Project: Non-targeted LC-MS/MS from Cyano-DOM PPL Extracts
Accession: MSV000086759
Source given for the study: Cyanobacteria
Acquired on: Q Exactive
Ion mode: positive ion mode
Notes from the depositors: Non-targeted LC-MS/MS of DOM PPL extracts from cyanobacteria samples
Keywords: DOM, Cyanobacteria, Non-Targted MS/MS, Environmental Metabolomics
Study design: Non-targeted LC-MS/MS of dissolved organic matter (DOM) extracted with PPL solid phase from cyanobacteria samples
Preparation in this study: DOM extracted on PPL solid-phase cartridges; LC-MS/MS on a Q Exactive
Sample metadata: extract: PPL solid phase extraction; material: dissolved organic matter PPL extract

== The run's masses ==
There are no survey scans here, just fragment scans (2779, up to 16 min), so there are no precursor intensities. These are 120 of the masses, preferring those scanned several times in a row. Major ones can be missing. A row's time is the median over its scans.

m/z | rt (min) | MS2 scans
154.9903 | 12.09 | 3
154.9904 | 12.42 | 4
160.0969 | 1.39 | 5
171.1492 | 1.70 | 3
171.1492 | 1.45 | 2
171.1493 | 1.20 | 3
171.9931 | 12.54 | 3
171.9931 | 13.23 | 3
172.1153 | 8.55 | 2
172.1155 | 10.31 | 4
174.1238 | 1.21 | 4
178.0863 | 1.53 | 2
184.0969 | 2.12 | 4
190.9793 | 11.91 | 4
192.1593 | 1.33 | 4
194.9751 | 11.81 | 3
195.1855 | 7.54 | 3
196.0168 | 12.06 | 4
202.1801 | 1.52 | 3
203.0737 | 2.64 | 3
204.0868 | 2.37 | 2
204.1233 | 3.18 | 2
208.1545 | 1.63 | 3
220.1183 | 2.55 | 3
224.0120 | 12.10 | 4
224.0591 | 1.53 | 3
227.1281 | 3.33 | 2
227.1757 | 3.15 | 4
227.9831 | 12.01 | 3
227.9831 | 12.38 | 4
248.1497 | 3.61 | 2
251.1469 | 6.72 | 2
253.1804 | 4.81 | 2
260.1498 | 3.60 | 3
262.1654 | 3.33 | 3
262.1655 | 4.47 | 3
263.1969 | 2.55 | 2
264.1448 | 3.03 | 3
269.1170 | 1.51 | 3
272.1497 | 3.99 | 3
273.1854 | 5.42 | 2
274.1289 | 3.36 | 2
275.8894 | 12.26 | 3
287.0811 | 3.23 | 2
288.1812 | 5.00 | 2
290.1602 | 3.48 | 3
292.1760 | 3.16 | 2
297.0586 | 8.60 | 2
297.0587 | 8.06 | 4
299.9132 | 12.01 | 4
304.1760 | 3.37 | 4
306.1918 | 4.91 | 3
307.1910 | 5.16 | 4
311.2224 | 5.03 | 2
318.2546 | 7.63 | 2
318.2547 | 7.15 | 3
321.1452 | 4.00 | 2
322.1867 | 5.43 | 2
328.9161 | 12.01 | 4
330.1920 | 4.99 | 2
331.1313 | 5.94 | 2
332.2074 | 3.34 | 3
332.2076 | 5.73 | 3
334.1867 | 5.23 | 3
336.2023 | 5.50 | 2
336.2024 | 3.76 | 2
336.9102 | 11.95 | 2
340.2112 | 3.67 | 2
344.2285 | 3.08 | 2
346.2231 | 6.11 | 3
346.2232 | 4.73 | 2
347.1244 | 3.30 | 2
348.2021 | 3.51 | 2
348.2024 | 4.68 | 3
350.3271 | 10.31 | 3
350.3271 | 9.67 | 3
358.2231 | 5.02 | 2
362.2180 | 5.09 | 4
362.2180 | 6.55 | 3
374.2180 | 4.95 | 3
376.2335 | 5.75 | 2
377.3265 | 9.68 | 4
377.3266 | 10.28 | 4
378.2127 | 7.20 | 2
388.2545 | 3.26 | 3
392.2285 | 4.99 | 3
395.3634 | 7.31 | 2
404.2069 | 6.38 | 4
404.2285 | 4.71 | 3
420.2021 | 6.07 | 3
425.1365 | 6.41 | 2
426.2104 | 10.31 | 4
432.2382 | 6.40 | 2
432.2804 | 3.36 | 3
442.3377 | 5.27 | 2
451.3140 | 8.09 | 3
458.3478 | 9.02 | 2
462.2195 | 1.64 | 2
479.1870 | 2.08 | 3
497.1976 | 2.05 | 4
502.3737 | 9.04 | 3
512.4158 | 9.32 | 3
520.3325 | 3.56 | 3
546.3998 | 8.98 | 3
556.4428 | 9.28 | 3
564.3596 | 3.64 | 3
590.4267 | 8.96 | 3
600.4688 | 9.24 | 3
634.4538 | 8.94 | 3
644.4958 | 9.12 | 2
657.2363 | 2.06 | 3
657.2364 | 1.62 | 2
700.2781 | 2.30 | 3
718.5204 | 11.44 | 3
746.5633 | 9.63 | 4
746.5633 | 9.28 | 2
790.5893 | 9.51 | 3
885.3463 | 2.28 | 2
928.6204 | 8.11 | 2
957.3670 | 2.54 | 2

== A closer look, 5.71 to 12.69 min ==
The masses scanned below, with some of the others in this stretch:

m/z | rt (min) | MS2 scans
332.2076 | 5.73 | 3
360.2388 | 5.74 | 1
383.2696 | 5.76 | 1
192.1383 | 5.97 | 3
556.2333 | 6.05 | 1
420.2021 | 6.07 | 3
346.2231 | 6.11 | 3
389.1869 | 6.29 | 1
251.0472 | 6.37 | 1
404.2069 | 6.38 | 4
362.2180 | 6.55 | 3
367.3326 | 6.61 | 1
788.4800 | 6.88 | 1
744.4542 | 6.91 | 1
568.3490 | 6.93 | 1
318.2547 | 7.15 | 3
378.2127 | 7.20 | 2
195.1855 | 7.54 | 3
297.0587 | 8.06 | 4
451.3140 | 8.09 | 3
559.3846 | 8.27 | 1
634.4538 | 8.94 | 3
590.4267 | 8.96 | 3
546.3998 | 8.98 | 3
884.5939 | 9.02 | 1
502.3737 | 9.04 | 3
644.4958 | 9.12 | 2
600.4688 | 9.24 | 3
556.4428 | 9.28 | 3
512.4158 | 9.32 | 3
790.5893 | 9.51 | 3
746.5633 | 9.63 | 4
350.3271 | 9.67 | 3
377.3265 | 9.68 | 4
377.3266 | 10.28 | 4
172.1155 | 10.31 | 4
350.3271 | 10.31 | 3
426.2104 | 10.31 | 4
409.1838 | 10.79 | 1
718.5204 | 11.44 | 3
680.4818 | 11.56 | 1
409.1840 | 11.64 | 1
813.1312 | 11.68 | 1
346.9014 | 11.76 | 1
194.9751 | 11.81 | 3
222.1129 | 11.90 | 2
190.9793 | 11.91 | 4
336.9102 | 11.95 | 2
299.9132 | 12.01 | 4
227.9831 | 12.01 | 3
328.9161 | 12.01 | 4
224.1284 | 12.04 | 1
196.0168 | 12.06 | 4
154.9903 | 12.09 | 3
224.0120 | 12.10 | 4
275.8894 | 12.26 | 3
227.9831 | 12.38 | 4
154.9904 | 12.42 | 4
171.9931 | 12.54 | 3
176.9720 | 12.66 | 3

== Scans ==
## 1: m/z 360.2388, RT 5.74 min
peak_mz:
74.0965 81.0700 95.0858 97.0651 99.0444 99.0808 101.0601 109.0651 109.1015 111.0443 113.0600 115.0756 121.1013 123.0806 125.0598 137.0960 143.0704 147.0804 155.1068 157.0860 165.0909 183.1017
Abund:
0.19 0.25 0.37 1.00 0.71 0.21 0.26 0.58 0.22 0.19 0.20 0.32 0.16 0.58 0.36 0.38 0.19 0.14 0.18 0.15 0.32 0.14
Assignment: Likely formula C18H30O6 ([M+NH4]+, ion C18H34NO6+). Confidence 0.78.
Peak assignments:
  m/z 81.0700 C6H9+
  m/z 95.0858 C7H11+
  m/z 97.0651 C6H9O+
  m/z 99.0444 C5H7O2+
  m/z 99.0808 C6H11O+
  m/z 101.0601 C5H9O2+
  m/z 109.0651 C7H9O+
  m/z 109.1015 C8H13+
  m/z 111.0443 C6H7O2+
  m/z 113.0600 C6H9O2+
  m/z 115.0756 C6H11O2+
  m/z 121.1013 C9H13+
  m/z 123.0806 C8H11O+
  m/z 125.0598 C7H9O2+
  m/z 137.0960 C9H13O+
  m/z 143.0704 C7H11O3+
  m/z 147.0804 C10H11O+
  m/z 155.1068 C9H15O2+
  m/z 157.0860 C8H13O3+
  m/z 165.0909 C10H13O2+
  m/z 183.1017 C10H15O3+ loss of C8H19NO3

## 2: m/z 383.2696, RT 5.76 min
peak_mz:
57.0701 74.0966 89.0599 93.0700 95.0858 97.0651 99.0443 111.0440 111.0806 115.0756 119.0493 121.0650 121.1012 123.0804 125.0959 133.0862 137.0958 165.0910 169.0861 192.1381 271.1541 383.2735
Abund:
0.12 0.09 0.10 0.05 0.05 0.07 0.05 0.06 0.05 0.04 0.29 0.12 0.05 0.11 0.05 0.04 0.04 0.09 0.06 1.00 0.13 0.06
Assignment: Tentative composition C24H35N2O2+. Confidence 0.78.
Peak assignments:
  m/z 57.0701 C4H9+
  m/z 74.0966 C4H12N+
  m/z 93.0700 C7H9+
  m/z 95.0858 C7H11+
  m/z 97.0651 C6H9O+
  m/z 99.0443 C5H7O2+
  m/z 111.0440 C6H7O2+
  m/z 111.0806 C7H11O+
  m/z 115.0756 C6H11O2+
  m/z 119.0493 C8H7O+
  m/z 121.0650 C8H9O+
  m/z 121.1012 C9H13+
  m/z 123.0804 C8H11O+
  m/z 125.0959 C8H13O+
  m/z 137.0958 C9H13O+
  m/z 165.0910 C10H13O2+
  m/z 192.1381 C12H18NO+ loss of C12H17NO
  m/z 383.2735 C24H35N2O2+ precursor

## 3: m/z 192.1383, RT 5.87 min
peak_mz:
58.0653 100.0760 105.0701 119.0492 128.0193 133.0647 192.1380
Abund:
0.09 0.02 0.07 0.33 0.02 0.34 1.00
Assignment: [M+H]+ of C12H17NO, probably DEET, CCN(CC)C(=O)c1cccc(C)c1. Confidence 0.85. Likely class: Benzene and substituted derivatives.
Chance of each structure for C12H17NO [M+H]+:
  DEET, CCN(CC)C(=O)c1cccc(C)c1: 0.85
  N,N-diethyl-4-methylbenzamide, CCN(CC)C(=O)c1ccc(C)cc1: 0.03
  not listed: 0.12
Peak assignments:
  m/z 58.0653 C3H8N+ loss of C9H10O
  m/z 100.0760 C5H10NO+ loss of C7H8
  m/z 105.0701 C8H9+ loss of C4H9NO
  m/z 119.0492 C8H7O+ loss of C4H11N
  m/z 133.0647 C9H9O+ loss of C3H9N
  m/z 192.1380 C12H18NO+ precursor

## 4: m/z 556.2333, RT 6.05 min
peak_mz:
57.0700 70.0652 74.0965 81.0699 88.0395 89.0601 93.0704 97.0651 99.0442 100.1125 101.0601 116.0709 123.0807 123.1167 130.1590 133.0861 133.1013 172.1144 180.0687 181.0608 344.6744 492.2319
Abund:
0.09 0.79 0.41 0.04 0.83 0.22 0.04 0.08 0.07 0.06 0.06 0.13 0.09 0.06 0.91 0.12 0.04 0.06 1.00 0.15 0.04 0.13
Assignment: Small ions: 130.1590 C8H20N+, 123.1167 C9H15+, 116.0709 C5H10NO2+, 101.0601 C5H9O2+, 100.1125 C6H14N+, 97.0651 C6H9O+, 89.0601 C4H9O2+, 88.0395 C3H6NO2+, 74.0965 C4H12N+, 70.0652 C4H8N+, 57.0700 C4H9+. Commonly read as 89.0601 (polyethylene glycol unit), 70.0652 (proline immonium), though other structures fit. No confident formula. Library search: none.

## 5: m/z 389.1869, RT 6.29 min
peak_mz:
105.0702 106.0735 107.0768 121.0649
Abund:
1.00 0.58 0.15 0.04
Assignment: Candidate ion formulas, none certain: C24H25N2O3+, score 0.55. Top candidate: [M+H]+ of C24H24N2O3. If C24H25N2O3+: assigned ions: 121.0649 C8H9O+, 105.0702 C8H9+. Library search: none.

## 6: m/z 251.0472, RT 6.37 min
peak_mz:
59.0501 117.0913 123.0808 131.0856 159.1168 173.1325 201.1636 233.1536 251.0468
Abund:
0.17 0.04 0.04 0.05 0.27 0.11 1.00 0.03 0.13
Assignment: Small ions: 131.0856 C10H11+, 59.0501 C3H7O+. No confident formula. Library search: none.

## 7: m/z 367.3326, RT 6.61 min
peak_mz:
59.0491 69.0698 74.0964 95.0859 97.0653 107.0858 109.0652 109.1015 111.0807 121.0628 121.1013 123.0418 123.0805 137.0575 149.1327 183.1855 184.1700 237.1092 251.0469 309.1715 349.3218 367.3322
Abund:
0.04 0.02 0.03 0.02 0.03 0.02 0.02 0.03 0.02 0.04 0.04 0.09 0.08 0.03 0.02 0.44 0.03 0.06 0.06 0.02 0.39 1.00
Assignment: [M+H]+ of C22H42N2O2, probably 1,13-diazacyclotetracosane-2,14-dione, O=C1CCCCCCCCCCNC(=O)CCCCCCCCCCN1. Confidence 0.72.
Chance of each structure for C22H42N2O2 [M+H]+:
  1,13-diazacyclotetracosane-2,14-dione, O=C1CCCCCCCCCCNC(=O)CCCCCCCCCCN1: 0.72
  not listed: 0.28
Peak assignments:
  m/z 59.0491 C3H7O+
  m/z 69.0698 C5H9+
  m/z 74.0964 C4H12N+
  m/z 95.0859 C7H11+
  m/z 97.0653 C6H9O+
  m/z 107.0858 C8H11+
  m/z 109.0652 C7H9O+
  m/z 109.1015 C8H13+
  m/z 111.0807 C7H11O+
  m/z 121.1013 C9H13+
  m/z 123.0805 C8H11O+
  m/z 149.1327 C11H17+
  m/z 183.1855 C11H23N2+ loss of C11H20O2
  m/z 184.1700 C11H22NO+ loss of C11H21NO
  m/z 349.3218 C22H41N2O+ loss of H2O
  m/z 367.3322 C22H43N2O2+ precursor

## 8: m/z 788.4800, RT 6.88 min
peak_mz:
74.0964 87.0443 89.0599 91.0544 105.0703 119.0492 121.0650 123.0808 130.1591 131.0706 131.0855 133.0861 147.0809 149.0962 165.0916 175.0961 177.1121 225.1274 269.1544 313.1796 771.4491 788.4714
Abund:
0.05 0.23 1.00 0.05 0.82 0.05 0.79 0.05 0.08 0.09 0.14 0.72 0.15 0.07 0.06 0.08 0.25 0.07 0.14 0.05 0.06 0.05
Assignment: Likely formula C40H66O14 ([M+NH4]+, ion C40H70NO14+). Confidence 0.80.
Peak assignments:
  m/z 87.0443 C4H7O2+
  m/z 89.0599 C4H9O2+
  m/z 91.0544 C7H7+
  m/z 105.0703 C8H9+
  m/z 119.0492 C8H7O+
  m/z 121.0650 C8H9O+
  m/z 123.0808 C8H11O+
  m/z 131.0706 C6H11O3+
  m/z 131.0855 C10H11+
  m/z 133.0861 C6H13O3+
  m/z 147.0809 C10H11O+
  m/z 149.0962 C10H13O+
  m/z 165.0916 C10H13O2+
  m/z 175.0961 C8H15O4+
  m/z 177.1121 C8H17O4+
  m/z 225.1274 C16H17O+
  m/z 269.1544 C18H21O2+
  m/z 313.1796 C20H25O3+
  m/z 771.4491 C40H67O14+ loss of NH3
  m/z 788.4714 C40H70NO14+ precursor

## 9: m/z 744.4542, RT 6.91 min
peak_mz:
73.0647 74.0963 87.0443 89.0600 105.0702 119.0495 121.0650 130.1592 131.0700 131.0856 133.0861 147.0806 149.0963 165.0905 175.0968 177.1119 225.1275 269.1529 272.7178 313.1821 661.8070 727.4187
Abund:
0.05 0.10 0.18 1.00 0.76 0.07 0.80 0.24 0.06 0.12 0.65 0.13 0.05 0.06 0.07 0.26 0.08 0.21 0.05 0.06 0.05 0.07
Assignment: Tentative composition C38H66NO13+. Confidence 0.89.
Peak assignments:
  m/z 73.0647 C4H9O+
  m/z 87.0443 C4H7O2+
  m/z 89.0600 C4H9O2+
  m/z 105.0702 C8H9+
  m/z 119.0495 C8H7O+
  m/z 121.0650 C8H9O+
  m/z 131.0700 C6H11O3+
  m/z 131.0856 C10H11+
  m/z 133.0861 C6H13O3+
  m/z 147.0806 C10H11O+
  m/z 149.0963 C10H13O+
  m/z 165.0905 C10H13O2+
  m/z 175.0968 C8H15O4+
  m/z 177.1119 C8H17O4+
  m/z 225.1275 C16H17O+
  m/z 269.1529 C18H21O2+

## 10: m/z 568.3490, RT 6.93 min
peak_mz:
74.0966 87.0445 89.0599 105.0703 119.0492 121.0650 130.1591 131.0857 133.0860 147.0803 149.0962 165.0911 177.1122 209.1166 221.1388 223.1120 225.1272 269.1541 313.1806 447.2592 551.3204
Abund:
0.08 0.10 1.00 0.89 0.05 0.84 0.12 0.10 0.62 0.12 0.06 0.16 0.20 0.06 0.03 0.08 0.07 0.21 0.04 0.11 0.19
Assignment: Likely formula C30H46O9 ([M+NH4]+, ion C30H50NO9+). Confidence 0.89.
Chance of each structure for C30H46O9 [M+NH4]+:
  CC(c1ccccc1)c1ccc(OCCOCCOCCOCCOCCOCCOCCOCCO)cc1 (in silico): 0.10
  not listed: 0.90
Peak assignments:
  m/z 87.0445 C4H7O2+
  m/z 89.0599 C4H9O2+
  m/z 105.0703 C8H9+
  m/z 119.0492 C8H7O+
  m/z 121.0650 C8H9O+
  m/z 131.0857 C10H11+
  m/z 133.0860 C6H13O3+
  m/z 147.0803 C10H11O+
  m/z 149.0962 C10H13O+
  m/z 165.0911 C10H13O2+
  m/z 177.1122 C8H17O4+
  m/z 209.1166 C12H17O3+
  m/z 223.1120 C16H15O+
  m/z 225.1272 C16H17O+
  m/z 269.1541 C18H21O2+
  m/z 447.2592 C22H39O9+ loss of C8H11N
  m/z 551.3204 C30H47O9+ loss of NH3

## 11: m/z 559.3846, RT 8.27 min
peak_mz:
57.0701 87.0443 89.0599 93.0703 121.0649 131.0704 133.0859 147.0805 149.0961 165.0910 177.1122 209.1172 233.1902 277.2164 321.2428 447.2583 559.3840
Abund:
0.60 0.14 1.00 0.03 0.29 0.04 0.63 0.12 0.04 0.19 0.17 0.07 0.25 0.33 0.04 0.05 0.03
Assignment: [M+H]+ of C30H54O9, probably Anapoe-X-114, CC(C)(C)CC(C)(C)c1ccc(OCCOCCOCCOCCOCCOCCOCCOCCO)cc1. Confidence 0.70. Likely class: Benzene and substituted derivatives.
Chance of each structure for C30H54O9 [M+H]+:
  Anapoe-X-114, CC(C)(C)CC(C)(C)c1ccc(OCCOCCOCCOCCOCCOCCOCCOCCO)cc1: 0.70
  not listed: 0.30
Peak assignments:
  m/z 57.0701 C4H9+
  m/z 87.0443 C4H7O2+
  m/z 89.0599 C4H9O2+
  m/z 121.0649 C8H9O+
  m/z 131.0704 C6H11O3+
  m/z 133.0859 C6H13O3+
  m/z 147.0805 C10H11O+
  m/z 149.0961 C10H13O+
  m/z 165.0910 C10H13O2+
  m/z 177.1122 C8H17O4+
  m/z 209.1172 C12H17O3+
  m/z 233.1902 C16H25O+
  m/z 277.2164 C18H29O2+
  m/z 321.2428 C20H33O3+
  m/z 447.2583 C22H39O9+ loss of C8H16
  m/z 559.3840 C30H55O9+ precursor

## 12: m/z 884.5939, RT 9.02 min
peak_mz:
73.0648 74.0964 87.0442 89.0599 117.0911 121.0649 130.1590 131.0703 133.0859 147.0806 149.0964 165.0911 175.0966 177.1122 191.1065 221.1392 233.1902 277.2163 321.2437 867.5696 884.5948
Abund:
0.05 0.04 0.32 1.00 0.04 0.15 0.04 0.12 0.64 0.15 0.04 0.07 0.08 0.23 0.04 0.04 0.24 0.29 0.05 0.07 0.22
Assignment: Likely formula C44H82O16 ([M+NH4]+, ion C44H86NO16+). Confidence 0.72.
Chance of each structure for C44H82O16 [M+NH4]+:
  CC(C)(C)CC(C)(C)c1ccc(OCCOCCOCCOCCOCCOCCOCCOCCOCCOCCOCCOCCOCCOCCOCCO)cc1: 0.41
  not listed: 0.59
Peak assignments:
  m/z 73.0648 C4H9O+
  m/z 87.0442 C4H7O2+
  m/z 89.0599 C4H9O2+
  m/z 117.0911 C6H13O2+
  m/z 121.0649 C8H9O+
  m/z 131.0703 C6H11O3+
  m/z 133.0859 C6H13O3+
  m/z 147.0806 C10H11O+
  m/z 149.0964 C10H13O+
  m/z 165.0911 C10H13O2+
  m/z 175.0966 C8H15O4+
  m/z 177.1122 C8H17O4+
  m/z 191.1065 C12H15O2+
  m/z 221.1392 C10H21O5+
  m/z 233.1902 C16H25O+
  m/z 277.2163 C18H29O2+
  m/z 321.2437 C20H33O3+
  m/z 867.5696 C44H83O16+ loss of NH3
  m/z 884.5948 C44H86NO16+ precursor

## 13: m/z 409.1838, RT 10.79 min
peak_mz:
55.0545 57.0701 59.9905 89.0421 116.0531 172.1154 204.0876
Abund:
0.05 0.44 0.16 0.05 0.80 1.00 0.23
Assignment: Small ions: 57.0701 C4H9+, 55.0545 C4H7+. No confident formula. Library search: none.

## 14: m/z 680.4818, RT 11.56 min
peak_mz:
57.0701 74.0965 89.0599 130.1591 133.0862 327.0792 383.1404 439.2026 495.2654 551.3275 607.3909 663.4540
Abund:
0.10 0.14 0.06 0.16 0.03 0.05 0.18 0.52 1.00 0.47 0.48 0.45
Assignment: [M+NH4]+ of C42H63O4P, probably Tris(2,4-di-tert-butylphenyl)phosphate, CC(C)(C)c1ccc(OP(=O)(Oc2ccc(C(C)(C)C)cc2C(C)(C)C)Oc2ccc(C(C)(C)C)cc2C(C)(C)C)c(C(C)(C)C)c1. Confidence 0.83. Likely class: Organic phosphoric acids and derivatives.
Chance of each structure for C42H63O4P [M+NH4]+:
  Tris(2,4-di-tert-butylphenyl)phosphate, CC(C)(C)c1ccc(OP(=O)(Oc2ccc(C(C)(C)C)cc2C(C)(C)C)Oc2ccc(C(C)(C)C)cc2C(C)(C)C)c(C(C)(C)C)c1: 0.83
  not listed: 0.17
Peak assignments:
  m/z 57.0701 C4H9+
  m/z 383.1404 C22H24O4P+
  m/z 439.2026 C26H32O4P+
  m/z 495.2654 C30H40O4P+ loss of C12H27N
  m/z 551.3275 C34H48O4P+ loss of C8H19N
  m/z 607.3909 C38H56O4P+ loss of C4H11N
  m/z 663.4540 C42H64O4P+ loss of NH3

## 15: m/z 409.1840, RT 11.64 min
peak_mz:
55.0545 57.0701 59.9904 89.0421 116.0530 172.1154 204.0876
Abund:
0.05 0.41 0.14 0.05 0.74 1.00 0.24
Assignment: Small ions: 57.0701 C4H9+, 55.0545 C4H7+. No confident formula. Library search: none.

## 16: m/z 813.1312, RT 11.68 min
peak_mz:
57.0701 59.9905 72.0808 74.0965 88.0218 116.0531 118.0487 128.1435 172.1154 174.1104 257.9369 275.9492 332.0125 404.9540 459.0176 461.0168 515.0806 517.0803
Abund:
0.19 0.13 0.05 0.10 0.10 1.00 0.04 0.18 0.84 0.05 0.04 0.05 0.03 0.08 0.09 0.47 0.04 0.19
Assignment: Small ions: 128.1435 C8H18N+, 74.0965 C4H12N+, 57.0701 C4H9+. No confident formula. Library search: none.

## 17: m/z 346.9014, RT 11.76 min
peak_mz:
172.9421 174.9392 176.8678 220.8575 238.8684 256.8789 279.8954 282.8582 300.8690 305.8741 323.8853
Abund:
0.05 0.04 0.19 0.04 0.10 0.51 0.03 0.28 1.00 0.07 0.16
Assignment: Reads as inorganic or metal-containing ion. Confidence 0.80.

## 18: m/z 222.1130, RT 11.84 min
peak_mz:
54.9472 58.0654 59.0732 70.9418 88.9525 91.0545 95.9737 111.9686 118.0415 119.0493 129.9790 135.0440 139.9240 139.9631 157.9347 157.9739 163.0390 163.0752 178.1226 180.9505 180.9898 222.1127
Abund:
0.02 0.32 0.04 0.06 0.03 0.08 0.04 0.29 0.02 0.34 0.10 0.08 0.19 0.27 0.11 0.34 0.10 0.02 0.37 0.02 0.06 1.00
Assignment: Ion formula C12H16NO3+; adduct and structure open.

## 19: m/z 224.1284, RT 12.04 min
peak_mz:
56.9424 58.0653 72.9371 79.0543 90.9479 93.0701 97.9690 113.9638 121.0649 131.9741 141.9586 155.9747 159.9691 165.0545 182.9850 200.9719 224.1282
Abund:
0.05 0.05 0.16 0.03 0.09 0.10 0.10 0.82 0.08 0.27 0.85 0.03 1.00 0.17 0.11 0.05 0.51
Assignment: Ion formula C12H18NO3+; adduct and structure open. This scan alone may not settle the call. Some main peaks are unassigned, so the spectrum may be mixed.

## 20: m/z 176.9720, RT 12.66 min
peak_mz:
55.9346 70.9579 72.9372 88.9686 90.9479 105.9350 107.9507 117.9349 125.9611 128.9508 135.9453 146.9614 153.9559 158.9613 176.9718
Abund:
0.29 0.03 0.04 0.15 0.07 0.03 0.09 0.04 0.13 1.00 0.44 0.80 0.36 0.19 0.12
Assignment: Reads as inorganic or metal-containing ion. Confidence 0.80.

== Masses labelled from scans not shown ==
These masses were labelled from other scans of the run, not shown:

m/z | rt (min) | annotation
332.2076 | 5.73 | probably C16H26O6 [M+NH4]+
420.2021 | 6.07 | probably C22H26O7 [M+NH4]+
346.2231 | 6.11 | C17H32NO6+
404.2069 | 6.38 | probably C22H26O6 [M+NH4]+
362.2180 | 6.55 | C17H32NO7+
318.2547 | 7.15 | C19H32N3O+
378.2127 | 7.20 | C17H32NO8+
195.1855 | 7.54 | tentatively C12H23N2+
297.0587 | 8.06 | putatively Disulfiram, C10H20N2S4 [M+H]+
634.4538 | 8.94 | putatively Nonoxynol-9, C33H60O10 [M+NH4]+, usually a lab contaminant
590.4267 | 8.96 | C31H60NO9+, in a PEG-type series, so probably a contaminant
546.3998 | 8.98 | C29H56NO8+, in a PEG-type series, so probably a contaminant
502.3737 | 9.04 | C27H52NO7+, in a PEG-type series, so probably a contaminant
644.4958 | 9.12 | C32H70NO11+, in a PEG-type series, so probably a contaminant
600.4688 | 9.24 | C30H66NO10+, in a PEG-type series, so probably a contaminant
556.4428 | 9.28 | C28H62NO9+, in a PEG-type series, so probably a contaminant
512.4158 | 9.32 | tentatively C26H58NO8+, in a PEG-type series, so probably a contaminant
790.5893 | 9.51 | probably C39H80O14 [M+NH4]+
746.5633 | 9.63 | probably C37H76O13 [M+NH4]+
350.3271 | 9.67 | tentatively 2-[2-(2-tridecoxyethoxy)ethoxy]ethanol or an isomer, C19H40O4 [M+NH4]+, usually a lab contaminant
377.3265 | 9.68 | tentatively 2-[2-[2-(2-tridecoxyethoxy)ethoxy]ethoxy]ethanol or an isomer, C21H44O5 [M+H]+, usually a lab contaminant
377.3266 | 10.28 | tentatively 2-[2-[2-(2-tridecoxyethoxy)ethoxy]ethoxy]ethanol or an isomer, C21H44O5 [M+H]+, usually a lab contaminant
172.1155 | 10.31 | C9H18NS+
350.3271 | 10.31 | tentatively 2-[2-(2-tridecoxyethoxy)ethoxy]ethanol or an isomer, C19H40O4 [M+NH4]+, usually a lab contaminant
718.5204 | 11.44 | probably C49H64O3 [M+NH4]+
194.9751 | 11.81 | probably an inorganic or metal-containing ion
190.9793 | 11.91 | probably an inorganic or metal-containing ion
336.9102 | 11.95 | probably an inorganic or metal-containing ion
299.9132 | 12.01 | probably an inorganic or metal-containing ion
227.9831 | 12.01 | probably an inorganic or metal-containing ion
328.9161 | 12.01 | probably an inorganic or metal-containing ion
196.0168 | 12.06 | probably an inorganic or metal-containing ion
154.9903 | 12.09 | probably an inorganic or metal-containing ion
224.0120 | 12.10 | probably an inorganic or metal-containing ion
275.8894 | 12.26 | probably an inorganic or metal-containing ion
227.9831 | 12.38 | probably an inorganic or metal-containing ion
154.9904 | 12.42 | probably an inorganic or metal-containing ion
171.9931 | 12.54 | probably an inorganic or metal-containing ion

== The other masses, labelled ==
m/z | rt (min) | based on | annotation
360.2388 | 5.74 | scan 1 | probably C18H30O6 [M+NH4]+
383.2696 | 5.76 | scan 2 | tentatively C24H35N2O2+
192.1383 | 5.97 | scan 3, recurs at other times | likely DEET, C12H17NO [M+H]+ (perhaps background, or a peak's tail)
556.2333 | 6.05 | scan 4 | no label
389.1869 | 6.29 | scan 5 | no label
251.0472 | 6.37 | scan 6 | no label
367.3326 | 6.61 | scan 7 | likely 1,13-diazacyclotetracosane-2,14-dione, C22H42N2O2 [M+H]+, usually a lab contaminant
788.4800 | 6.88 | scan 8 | probably C40H66O14 [M+NH4]+
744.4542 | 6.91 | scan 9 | tentatively C38H66NO13+
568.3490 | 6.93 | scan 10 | probably C30H46O9 [M+NH4]+
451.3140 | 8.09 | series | likely an ethoxylated polymer, one of a series 44.026 Da apart in neutral mass
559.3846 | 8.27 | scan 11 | likely Anapoe-X-114, C30H54O9 [M+H]+, usually a lab contaminant
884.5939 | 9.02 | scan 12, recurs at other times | probably C44H82O16 [M+NH4]+ (perhaps background, or a peak's tail)
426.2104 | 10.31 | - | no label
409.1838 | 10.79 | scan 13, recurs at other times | no label (perhaps background, or a peak's tail)
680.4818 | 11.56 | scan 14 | likely Tris(2,4-di-tert-butylphenyl)phosphate, C42H63O4P [M+NH4]+, usually a lab contaminant
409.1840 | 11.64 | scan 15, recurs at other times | no label (perhaps background, or a peak's tail)
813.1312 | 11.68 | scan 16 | no label
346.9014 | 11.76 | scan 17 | probably an inorganic or metal-containing ion
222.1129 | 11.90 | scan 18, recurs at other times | probably C12H16NO3+ (perhaps background, or a peak's tail)
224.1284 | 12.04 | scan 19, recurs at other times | probably C12H18NO3+ (the spectrum may be mixed) (perhaps background, or a peak's tail)
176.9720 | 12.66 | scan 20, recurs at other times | probably an inorganic or metal-containing ion (perhaps background, or a peak's tail)